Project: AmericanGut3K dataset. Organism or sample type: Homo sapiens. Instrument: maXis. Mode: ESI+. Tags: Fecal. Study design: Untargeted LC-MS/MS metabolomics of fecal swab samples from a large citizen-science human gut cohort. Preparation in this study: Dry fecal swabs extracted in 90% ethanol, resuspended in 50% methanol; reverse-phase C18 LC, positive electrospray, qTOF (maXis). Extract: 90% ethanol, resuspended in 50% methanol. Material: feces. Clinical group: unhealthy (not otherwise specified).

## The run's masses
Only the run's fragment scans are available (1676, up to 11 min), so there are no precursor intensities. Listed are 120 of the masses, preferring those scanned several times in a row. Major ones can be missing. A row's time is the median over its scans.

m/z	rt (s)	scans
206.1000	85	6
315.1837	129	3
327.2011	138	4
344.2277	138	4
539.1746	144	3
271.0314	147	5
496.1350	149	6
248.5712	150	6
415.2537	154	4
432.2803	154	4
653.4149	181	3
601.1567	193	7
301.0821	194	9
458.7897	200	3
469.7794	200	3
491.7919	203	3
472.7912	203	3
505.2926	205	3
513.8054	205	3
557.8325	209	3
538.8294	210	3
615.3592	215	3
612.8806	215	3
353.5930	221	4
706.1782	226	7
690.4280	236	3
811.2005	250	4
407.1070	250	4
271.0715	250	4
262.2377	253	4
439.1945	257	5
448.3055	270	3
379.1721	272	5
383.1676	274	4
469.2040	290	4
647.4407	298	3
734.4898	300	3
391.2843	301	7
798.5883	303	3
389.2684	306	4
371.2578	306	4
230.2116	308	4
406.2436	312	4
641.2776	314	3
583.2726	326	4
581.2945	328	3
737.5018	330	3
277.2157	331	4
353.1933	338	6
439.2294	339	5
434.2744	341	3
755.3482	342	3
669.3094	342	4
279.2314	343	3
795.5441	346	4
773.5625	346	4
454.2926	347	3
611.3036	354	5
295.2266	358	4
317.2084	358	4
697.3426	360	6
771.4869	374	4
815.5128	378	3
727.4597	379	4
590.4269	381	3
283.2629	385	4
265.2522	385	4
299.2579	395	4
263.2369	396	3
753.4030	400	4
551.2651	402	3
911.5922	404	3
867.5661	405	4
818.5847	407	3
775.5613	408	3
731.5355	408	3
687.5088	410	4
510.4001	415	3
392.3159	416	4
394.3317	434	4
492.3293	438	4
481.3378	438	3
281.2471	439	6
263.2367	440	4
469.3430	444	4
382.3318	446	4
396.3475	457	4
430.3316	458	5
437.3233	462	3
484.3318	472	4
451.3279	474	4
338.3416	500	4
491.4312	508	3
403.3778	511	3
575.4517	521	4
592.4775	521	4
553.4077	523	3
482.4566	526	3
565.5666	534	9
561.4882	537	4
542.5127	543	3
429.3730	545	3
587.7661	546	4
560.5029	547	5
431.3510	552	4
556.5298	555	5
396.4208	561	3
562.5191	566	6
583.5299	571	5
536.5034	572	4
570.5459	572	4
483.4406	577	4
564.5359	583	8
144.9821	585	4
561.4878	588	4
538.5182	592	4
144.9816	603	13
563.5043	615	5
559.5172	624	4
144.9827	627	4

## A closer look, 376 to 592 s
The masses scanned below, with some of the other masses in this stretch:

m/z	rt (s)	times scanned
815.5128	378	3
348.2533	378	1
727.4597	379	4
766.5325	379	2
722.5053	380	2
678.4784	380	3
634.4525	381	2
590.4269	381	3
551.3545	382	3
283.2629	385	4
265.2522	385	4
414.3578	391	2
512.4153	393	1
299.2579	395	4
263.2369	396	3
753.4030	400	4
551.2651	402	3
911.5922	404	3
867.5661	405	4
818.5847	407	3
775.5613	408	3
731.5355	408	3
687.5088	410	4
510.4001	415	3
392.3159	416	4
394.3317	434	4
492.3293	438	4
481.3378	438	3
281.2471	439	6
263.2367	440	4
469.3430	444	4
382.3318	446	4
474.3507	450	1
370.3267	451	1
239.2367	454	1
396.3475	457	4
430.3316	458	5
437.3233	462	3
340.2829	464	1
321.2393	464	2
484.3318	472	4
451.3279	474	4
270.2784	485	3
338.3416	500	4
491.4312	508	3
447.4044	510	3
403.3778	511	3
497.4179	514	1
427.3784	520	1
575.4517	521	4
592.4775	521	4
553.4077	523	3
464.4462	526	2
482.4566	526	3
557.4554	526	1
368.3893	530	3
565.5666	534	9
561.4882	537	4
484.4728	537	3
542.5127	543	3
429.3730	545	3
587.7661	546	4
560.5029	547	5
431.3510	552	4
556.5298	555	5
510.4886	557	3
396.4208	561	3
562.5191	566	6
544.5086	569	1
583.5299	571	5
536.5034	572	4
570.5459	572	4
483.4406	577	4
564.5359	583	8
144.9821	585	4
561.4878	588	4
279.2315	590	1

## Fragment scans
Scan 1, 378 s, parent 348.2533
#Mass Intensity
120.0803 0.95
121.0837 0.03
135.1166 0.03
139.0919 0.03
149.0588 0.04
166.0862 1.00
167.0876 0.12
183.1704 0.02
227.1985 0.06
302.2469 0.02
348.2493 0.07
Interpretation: Characteristic ions: 120.0803 phenylalanine immonium. N-Dodecanoylphenylalanine, C21H33NO3, [M+H]+, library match (level 2). SMILES c1(CC(NC(=O)CCCCCCCCCCC)C(=O)O)ccccc1 Chain, branch and double-bond positions are not determined.

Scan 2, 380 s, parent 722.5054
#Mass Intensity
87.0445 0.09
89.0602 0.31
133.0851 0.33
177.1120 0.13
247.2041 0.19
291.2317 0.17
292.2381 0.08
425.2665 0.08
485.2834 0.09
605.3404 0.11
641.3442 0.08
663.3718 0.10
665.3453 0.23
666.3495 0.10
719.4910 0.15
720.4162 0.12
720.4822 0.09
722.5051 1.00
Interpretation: Peaks explained: 247.2041 C17H27O+, 133.0851 C6H13O3+, 89.0602 C4H9O2+. Ion formula probably C37H72NO12+.

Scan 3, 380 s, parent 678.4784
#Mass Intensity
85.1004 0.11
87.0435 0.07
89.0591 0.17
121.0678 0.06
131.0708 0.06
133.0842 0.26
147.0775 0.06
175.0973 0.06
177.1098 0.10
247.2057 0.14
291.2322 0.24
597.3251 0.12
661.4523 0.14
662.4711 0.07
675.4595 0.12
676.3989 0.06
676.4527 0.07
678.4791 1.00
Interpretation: Assigned ions: 661.4523 C35H65O11+, 247.2057 C17H27O+, 89.0591 C4H9O2+. C35H68NO11+; most likely C35H64O11 as [M+NH4]+. No structure assigned.

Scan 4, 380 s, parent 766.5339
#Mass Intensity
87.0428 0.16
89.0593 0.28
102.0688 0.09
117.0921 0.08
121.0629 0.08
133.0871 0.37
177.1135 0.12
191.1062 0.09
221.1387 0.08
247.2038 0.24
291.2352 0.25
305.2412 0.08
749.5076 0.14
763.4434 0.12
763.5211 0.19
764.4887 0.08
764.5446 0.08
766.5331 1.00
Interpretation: Losses from the precursor: NH3 to 749.5076. Ion formula probably C39H76NO13+. This scan alone may not settle the call.

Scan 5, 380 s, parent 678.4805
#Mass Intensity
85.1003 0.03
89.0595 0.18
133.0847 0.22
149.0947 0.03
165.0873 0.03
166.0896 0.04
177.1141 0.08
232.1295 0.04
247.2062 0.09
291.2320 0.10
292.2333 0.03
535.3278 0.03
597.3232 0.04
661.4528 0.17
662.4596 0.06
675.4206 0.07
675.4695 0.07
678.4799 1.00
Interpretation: Losses from the precursor: NH3 to 661.4528. Composition C35H68NO11+; not identified further. This scan alone may not settle the call.

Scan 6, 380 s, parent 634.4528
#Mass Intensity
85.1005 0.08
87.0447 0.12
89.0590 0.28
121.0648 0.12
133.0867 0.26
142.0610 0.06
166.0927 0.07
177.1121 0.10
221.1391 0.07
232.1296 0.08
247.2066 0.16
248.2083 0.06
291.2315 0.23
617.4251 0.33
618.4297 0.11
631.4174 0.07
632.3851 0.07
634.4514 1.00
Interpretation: Losses from the precursor: NH3 to 617.4251. Assigned product ions: 617.4251 C33H61O10+, 291.2315 C19H31O2+, 121.0648 C8H9O+, 89.0590 C4H9O2+. Tentatively Nonoxynol-9, CCCCCCCCCc1ccc(OCCOCCOCCOCCOCCOCCOCCOCCOCCO)cc1 (C33H60O10, [M+NH4]+). Class: Phenol ethers.
Ranked candidates for C33H60O10 [M+NH4]+: Nonoxynol-9, CCCCCCCCCc1ccc(OCCOCCOCCOCCOCCOCCOCCOCCOCCO)cc1 0.56; not listed 0.44

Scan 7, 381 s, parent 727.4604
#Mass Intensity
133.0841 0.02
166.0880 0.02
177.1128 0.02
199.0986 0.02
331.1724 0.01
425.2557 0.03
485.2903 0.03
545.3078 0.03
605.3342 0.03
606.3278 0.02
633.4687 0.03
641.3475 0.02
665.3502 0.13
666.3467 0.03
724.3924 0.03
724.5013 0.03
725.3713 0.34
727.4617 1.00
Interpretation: Composition C37H68NaO12+; not identified further. Another ion of the same compound would help confirm this.

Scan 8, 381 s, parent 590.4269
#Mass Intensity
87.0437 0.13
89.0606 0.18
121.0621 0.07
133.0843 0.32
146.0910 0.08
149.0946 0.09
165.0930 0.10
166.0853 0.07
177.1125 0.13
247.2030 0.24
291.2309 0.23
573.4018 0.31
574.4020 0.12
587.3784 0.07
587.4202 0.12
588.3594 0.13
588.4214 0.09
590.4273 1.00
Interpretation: Peaks explained: 291.2309 C19H31O2+, 166.0853 C9H12NO2+, 87.0437 C4H7O2+. Ion formula probably C31H60NO9+.

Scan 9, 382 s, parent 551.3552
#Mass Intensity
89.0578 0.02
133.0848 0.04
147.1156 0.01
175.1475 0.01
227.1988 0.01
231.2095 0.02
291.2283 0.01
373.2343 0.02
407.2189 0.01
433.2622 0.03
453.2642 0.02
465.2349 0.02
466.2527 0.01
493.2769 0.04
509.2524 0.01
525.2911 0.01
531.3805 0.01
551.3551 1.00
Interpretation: Composition C29H52NaO8+; not identified further. Another ion of the same compound would help confirm this.

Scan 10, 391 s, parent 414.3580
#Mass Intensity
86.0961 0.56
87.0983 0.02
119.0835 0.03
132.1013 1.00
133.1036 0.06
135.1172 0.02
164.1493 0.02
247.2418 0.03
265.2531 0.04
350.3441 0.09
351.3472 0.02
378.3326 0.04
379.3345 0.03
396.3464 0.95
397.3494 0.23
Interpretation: Composition C24H48NO4+; not identified further.

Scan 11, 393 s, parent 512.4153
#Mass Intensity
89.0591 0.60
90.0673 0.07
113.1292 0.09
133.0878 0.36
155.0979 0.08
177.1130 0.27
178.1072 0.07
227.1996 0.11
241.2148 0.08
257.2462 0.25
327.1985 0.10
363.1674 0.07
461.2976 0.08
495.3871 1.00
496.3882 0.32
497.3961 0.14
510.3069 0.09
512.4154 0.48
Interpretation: Fragments: 495.3871 C26H55O8+, 257.2462 C16H33O2+, 241.2148 C15H29O2+, 227.1996 C14H27O2+, 178.1072 C7H16NO4+, 89.0591 C4H9O2+. Composition C26H58NO8+; not identified further. Class: Organooxygen compounds.

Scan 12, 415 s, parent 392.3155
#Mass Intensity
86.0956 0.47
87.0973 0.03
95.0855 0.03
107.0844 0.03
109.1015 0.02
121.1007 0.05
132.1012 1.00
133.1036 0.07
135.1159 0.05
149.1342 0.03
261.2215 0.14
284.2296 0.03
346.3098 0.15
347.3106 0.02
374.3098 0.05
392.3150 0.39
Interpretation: Assigned ions: 346.3098 C23H40NO+, 132.1012 C6H14NO2+, 86.0956 C5H12N+. C24H42NO3+; most likely C24H41NO3 as [M+H]+. No structure assigned.

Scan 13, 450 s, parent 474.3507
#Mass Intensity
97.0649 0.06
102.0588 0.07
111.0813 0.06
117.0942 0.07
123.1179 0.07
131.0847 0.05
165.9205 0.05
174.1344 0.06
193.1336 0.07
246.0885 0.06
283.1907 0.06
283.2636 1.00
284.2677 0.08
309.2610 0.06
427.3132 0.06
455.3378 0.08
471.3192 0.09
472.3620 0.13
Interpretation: Small ions: 174.1344 C6H16N5O+, 131.0847 C10H11+, 97.0649 C6H9O+.

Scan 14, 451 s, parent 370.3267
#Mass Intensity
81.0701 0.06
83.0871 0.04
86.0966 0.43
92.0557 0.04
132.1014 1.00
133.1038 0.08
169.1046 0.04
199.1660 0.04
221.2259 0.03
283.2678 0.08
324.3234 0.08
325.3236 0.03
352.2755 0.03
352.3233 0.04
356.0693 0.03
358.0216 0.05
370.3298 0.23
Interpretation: Small ions: 132.1014 C6H14NO2+, 86.0966 C5H12N+, 81.0701 C6H9+. Commonly read as 86.0966 (leucine or isoleucine immonium), though other structures fit.

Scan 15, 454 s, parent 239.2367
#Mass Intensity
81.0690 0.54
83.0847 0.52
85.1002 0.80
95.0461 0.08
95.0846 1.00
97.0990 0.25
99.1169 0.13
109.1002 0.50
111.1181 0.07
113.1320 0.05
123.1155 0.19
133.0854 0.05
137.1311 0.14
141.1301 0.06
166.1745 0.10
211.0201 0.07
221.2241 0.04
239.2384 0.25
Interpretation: Fragments: 95.0846 C7H11+, 85.1002 C6H13+, 81.0690 C6H9+. Composition C16H31O+; not identified further. Class: Fatty Acyls.

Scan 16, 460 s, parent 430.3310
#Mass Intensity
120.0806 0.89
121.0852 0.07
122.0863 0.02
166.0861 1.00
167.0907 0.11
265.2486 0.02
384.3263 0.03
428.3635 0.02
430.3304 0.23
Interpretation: Fragments: 166.0861 C9H12NO2+, 120.0806 C8H10N+. C27H44NO3+; most likely C27H43NO3 as [M+H]+. No structure assigned.

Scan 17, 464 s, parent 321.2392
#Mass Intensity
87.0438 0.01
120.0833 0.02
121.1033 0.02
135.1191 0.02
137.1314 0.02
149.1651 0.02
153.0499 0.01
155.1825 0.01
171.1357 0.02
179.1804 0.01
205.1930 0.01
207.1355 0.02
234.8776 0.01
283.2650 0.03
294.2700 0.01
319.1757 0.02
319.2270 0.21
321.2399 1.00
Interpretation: Ion formula probably C18H34NaO3+. Another ion of the same compound would help confirm this.

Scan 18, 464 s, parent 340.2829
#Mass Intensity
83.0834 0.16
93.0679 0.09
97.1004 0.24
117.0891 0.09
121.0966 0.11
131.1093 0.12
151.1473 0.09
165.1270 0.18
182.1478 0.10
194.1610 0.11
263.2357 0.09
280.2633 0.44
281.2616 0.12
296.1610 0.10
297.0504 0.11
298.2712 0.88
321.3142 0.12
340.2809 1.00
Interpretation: Losses from the precursor: C2H2O to 298.2712. Small ions: 165.1270 C11H17O+, 151.1473 C11H19+, 121.0966 C4H13N2O2+, 97.1004 C7H13+.

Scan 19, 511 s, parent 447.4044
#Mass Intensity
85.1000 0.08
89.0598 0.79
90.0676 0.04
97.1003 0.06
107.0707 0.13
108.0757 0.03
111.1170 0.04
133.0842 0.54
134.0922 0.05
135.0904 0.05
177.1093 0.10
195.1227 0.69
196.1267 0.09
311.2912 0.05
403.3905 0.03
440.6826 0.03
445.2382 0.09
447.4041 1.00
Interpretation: Assigned product ions: 195.1227 C8H19O5+, 107.0707 C4H11O3+, 85.1000 C6H13+. C26H55O5+; most likely C26H54O5 as [M+H]+. No structure assigned.
Ranked candidates for C26H54O5 [M+H]+: 2-[2-[2-(2-octadecoxyethoxy)ethoxy]ethoxy]ethanol, CCCCCCCCCCCCCCCCCCOCCOCCOCCOCCO 0.49; not listed 0.51

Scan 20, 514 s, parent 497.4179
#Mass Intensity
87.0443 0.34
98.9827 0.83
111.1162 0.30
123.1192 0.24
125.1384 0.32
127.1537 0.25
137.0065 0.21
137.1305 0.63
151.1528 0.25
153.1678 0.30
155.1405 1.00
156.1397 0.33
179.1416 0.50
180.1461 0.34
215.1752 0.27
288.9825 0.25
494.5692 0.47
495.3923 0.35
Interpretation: Ion formula probably C28H58NaO5+. Another ion of the same compound would help confirm this.

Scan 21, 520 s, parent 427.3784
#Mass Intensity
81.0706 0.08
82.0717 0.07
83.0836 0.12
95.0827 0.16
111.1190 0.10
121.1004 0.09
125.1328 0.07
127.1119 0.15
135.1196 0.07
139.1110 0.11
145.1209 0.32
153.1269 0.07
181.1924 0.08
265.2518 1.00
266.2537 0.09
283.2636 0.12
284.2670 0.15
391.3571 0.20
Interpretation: Losses from the precursor: 2 H2O to 391.3571. Composition C26H51O4+; not identified further. This scan alone may not settle the call.

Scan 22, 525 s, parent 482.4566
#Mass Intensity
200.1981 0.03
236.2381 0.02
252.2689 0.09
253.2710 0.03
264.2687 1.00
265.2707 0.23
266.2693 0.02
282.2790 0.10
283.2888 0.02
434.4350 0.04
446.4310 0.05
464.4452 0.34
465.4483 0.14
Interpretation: Fragments: 464.4452 C30H58NO2+, 434.4350 C29H56NO+, 282.2790 C18H36NO+, 264.2687 C18H34N+. Cer 18:1;O2/12:0, C30H59NO3, [M+H]+; ceramide by its class-specific fragments.

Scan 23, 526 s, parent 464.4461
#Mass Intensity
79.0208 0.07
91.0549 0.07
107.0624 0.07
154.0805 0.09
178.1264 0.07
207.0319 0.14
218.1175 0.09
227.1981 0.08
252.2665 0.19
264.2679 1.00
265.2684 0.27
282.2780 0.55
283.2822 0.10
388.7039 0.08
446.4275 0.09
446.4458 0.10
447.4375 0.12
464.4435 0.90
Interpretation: Comes out with scan 22, and the two masses fit one molecule, C30H59NO3, as [M+H]+ there and [M+H-H2O]+ here. So this ion is probably C30H58NO2+.

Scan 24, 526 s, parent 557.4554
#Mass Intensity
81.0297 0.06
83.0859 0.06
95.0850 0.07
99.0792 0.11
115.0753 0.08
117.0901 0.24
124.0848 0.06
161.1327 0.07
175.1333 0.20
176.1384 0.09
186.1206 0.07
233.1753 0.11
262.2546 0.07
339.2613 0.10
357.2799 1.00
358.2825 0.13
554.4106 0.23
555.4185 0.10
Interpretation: Assigned ions: 175.1333 C9H19O3+, 117.0901 C6H13O2+, 115.0753 C6H11O2+, 99.0792 C6H11O+. Ion formula probably C36H61O4+.

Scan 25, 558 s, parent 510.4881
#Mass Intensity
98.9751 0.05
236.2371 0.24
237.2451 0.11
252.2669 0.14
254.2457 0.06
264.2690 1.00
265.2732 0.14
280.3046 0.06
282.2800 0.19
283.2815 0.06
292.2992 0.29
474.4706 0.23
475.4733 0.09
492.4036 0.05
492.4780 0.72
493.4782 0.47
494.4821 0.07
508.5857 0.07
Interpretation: Fragment formulas: 292.2992 C20H38N+, 236.2371 C16H30N+. The fragments point to ceramide: Cer 18:1;O2/14:0, C32H63NO3, [M+H]+.

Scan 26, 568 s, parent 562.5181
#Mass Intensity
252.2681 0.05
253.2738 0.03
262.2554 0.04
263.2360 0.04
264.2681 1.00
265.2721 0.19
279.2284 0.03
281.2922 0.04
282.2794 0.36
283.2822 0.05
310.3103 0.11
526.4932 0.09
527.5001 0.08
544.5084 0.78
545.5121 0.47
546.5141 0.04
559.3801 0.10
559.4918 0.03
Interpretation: Assigned product ions: 544.5084 C36H66NO2+, 310.3103 C20H40NO+, 264.2681 C18H34N+, 252.2681 C17H34N+. Fragments are those of a ceramide. Mass fits Cer 18:1;O2/18:2, C36H67NO3, as [M+H]+.

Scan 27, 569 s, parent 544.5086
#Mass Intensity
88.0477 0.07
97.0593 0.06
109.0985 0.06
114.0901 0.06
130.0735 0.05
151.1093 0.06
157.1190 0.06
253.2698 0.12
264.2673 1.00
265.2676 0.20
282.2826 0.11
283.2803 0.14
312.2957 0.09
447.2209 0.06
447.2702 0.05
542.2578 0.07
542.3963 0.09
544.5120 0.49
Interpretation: Elutes with scan 26, and together they fit one molecule, C36H67NO3, as [M+H]+ there and [M+H-H2O]+ here. The ion is then C36H66NO2+.

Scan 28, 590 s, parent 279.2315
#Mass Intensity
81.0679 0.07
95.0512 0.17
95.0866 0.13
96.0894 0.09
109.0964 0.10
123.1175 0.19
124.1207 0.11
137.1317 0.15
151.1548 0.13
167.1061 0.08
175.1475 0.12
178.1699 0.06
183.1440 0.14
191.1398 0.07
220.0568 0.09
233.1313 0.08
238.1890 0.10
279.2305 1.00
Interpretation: Composition C18H31O2+; not identified further. Possibly formed in the source.

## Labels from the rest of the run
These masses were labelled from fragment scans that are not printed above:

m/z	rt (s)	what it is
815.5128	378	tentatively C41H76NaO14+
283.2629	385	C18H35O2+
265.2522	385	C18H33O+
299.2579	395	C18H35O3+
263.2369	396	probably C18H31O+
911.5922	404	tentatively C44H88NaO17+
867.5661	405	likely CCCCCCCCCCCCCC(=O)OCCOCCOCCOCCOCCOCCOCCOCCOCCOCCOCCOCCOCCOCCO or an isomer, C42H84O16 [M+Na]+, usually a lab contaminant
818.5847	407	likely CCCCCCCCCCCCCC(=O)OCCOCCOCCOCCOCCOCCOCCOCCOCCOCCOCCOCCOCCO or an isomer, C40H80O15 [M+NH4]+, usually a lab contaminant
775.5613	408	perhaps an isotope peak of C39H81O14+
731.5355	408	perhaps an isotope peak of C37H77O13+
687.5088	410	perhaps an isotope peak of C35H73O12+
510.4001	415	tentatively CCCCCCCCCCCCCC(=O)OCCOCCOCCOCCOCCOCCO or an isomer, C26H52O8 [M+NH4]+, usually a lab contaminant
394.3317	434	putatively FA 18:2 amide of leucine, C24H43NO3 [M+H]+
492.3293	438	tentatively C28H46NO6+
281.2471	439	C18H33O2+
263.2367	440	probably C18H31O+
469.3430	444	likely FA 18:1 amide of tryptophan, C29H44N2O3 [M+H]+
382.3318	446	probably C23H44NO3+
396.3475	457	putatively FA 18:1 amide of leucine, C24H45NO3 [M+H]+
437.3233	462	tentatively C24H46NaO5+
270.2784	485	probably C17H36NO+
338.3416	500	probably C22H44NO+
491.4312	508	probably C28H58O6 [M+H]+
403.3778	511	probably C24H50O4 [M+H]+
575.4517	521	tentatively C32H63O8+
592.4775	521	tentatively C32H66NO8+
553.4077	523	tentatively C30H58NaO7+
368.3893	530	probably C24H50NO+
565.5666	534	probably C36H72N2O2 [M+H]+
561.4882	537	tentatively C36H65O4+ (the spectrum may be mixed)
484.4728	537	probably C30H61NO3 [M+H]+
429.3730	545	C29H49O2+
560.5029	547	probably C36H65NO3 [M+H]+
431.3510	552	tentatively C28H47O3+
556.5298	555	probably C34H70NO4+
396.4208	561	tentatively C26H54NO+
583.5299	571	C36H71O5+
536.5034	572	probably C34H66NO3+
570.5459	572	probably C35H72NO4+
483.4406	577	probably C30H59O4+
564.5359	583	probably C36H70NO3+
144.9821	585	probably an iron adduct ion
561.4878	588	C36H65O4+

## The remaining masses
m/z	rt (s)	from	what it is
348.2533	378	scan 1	putatively N-Dodecanoylphenylalanine or an isomer, C21H33NO3 [M+H]+
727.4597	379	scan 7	probably C37H68NaO12+
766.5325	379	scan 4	tentatively C39H76NO13+, in a PEG-type series, so probably a contaminant
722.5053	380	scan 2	tentatively C37H72NO12+, in a PEG-type series, so probably a contaminant
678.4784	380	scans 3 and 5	probably C35H64O11 [M+NH4]+, in a PEG-type series, so probably a contaminant
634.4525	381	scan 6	tentatively Nonoxynol-9, C33H60O10 [M+NH4]+, usually a lab contaminant
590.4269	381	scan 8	tentatively C31H60NO9+, in a PEG-type series, so probably a contaminant
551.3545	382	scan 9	probably C29H52NaO8+
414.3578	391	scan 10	C24H48NO4+
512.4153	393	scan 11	C26H58NO8+
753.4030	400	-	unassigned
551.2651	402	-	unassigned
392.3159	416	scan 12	probably C24H41NO3 [M+H]+
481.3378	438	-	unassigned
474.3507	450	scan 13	unassigned
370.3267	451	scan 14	unassigned
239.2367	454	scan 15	C16H31O+
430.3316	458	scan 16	probably C27H43NO3 [M+H]+
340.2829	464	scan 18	unassigned
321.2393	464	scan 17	tentatively C18H34NaO3+
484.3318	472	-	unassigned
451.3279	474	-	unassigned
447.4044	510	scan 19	probably C26H54O5 [M+H]+
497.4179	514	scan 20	tentatively C28H58NaO5+
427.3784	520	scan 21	probably C26H51O4+
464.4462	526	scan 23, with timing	probably [M+H-H2O]+ of the molecule that gives 482.4566 (Cer 18:1;O2/12:0)
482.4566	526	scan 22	Cer 18:1;O2/12:0, C30H59NO3 [M+H]+
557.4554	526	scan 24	tentatively C36H61O4+
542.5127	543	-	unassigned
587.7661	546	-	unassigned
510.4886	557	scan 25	Cer 18:1;O2/14:0, C32H63NO3 [M+H]+
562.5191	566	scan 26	Cer 18:1;O2/18:2, C36H67NO3 [M+H]+
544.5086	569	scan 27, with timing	probably [M+H-H2O]+ of the molecule that gives 562.5191 (Cer 18:1;O2/18:2)
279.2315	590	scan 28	probably C18H31O2+

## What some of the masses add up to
- At 526 s, 2 masses probably come from one molecule, Cer 18:1;O2/12:0 (C30H59NO3): 482.4566 [M+H]+ and 464.4462 [M+H-H2O]+.
- At 566 s, 2 masses probably come from one molecule, Cer 18:1;O2/18:2 (C36H67NO3): 562.5191 [M+H]+ and 544.5086 [M+H-H2O]+.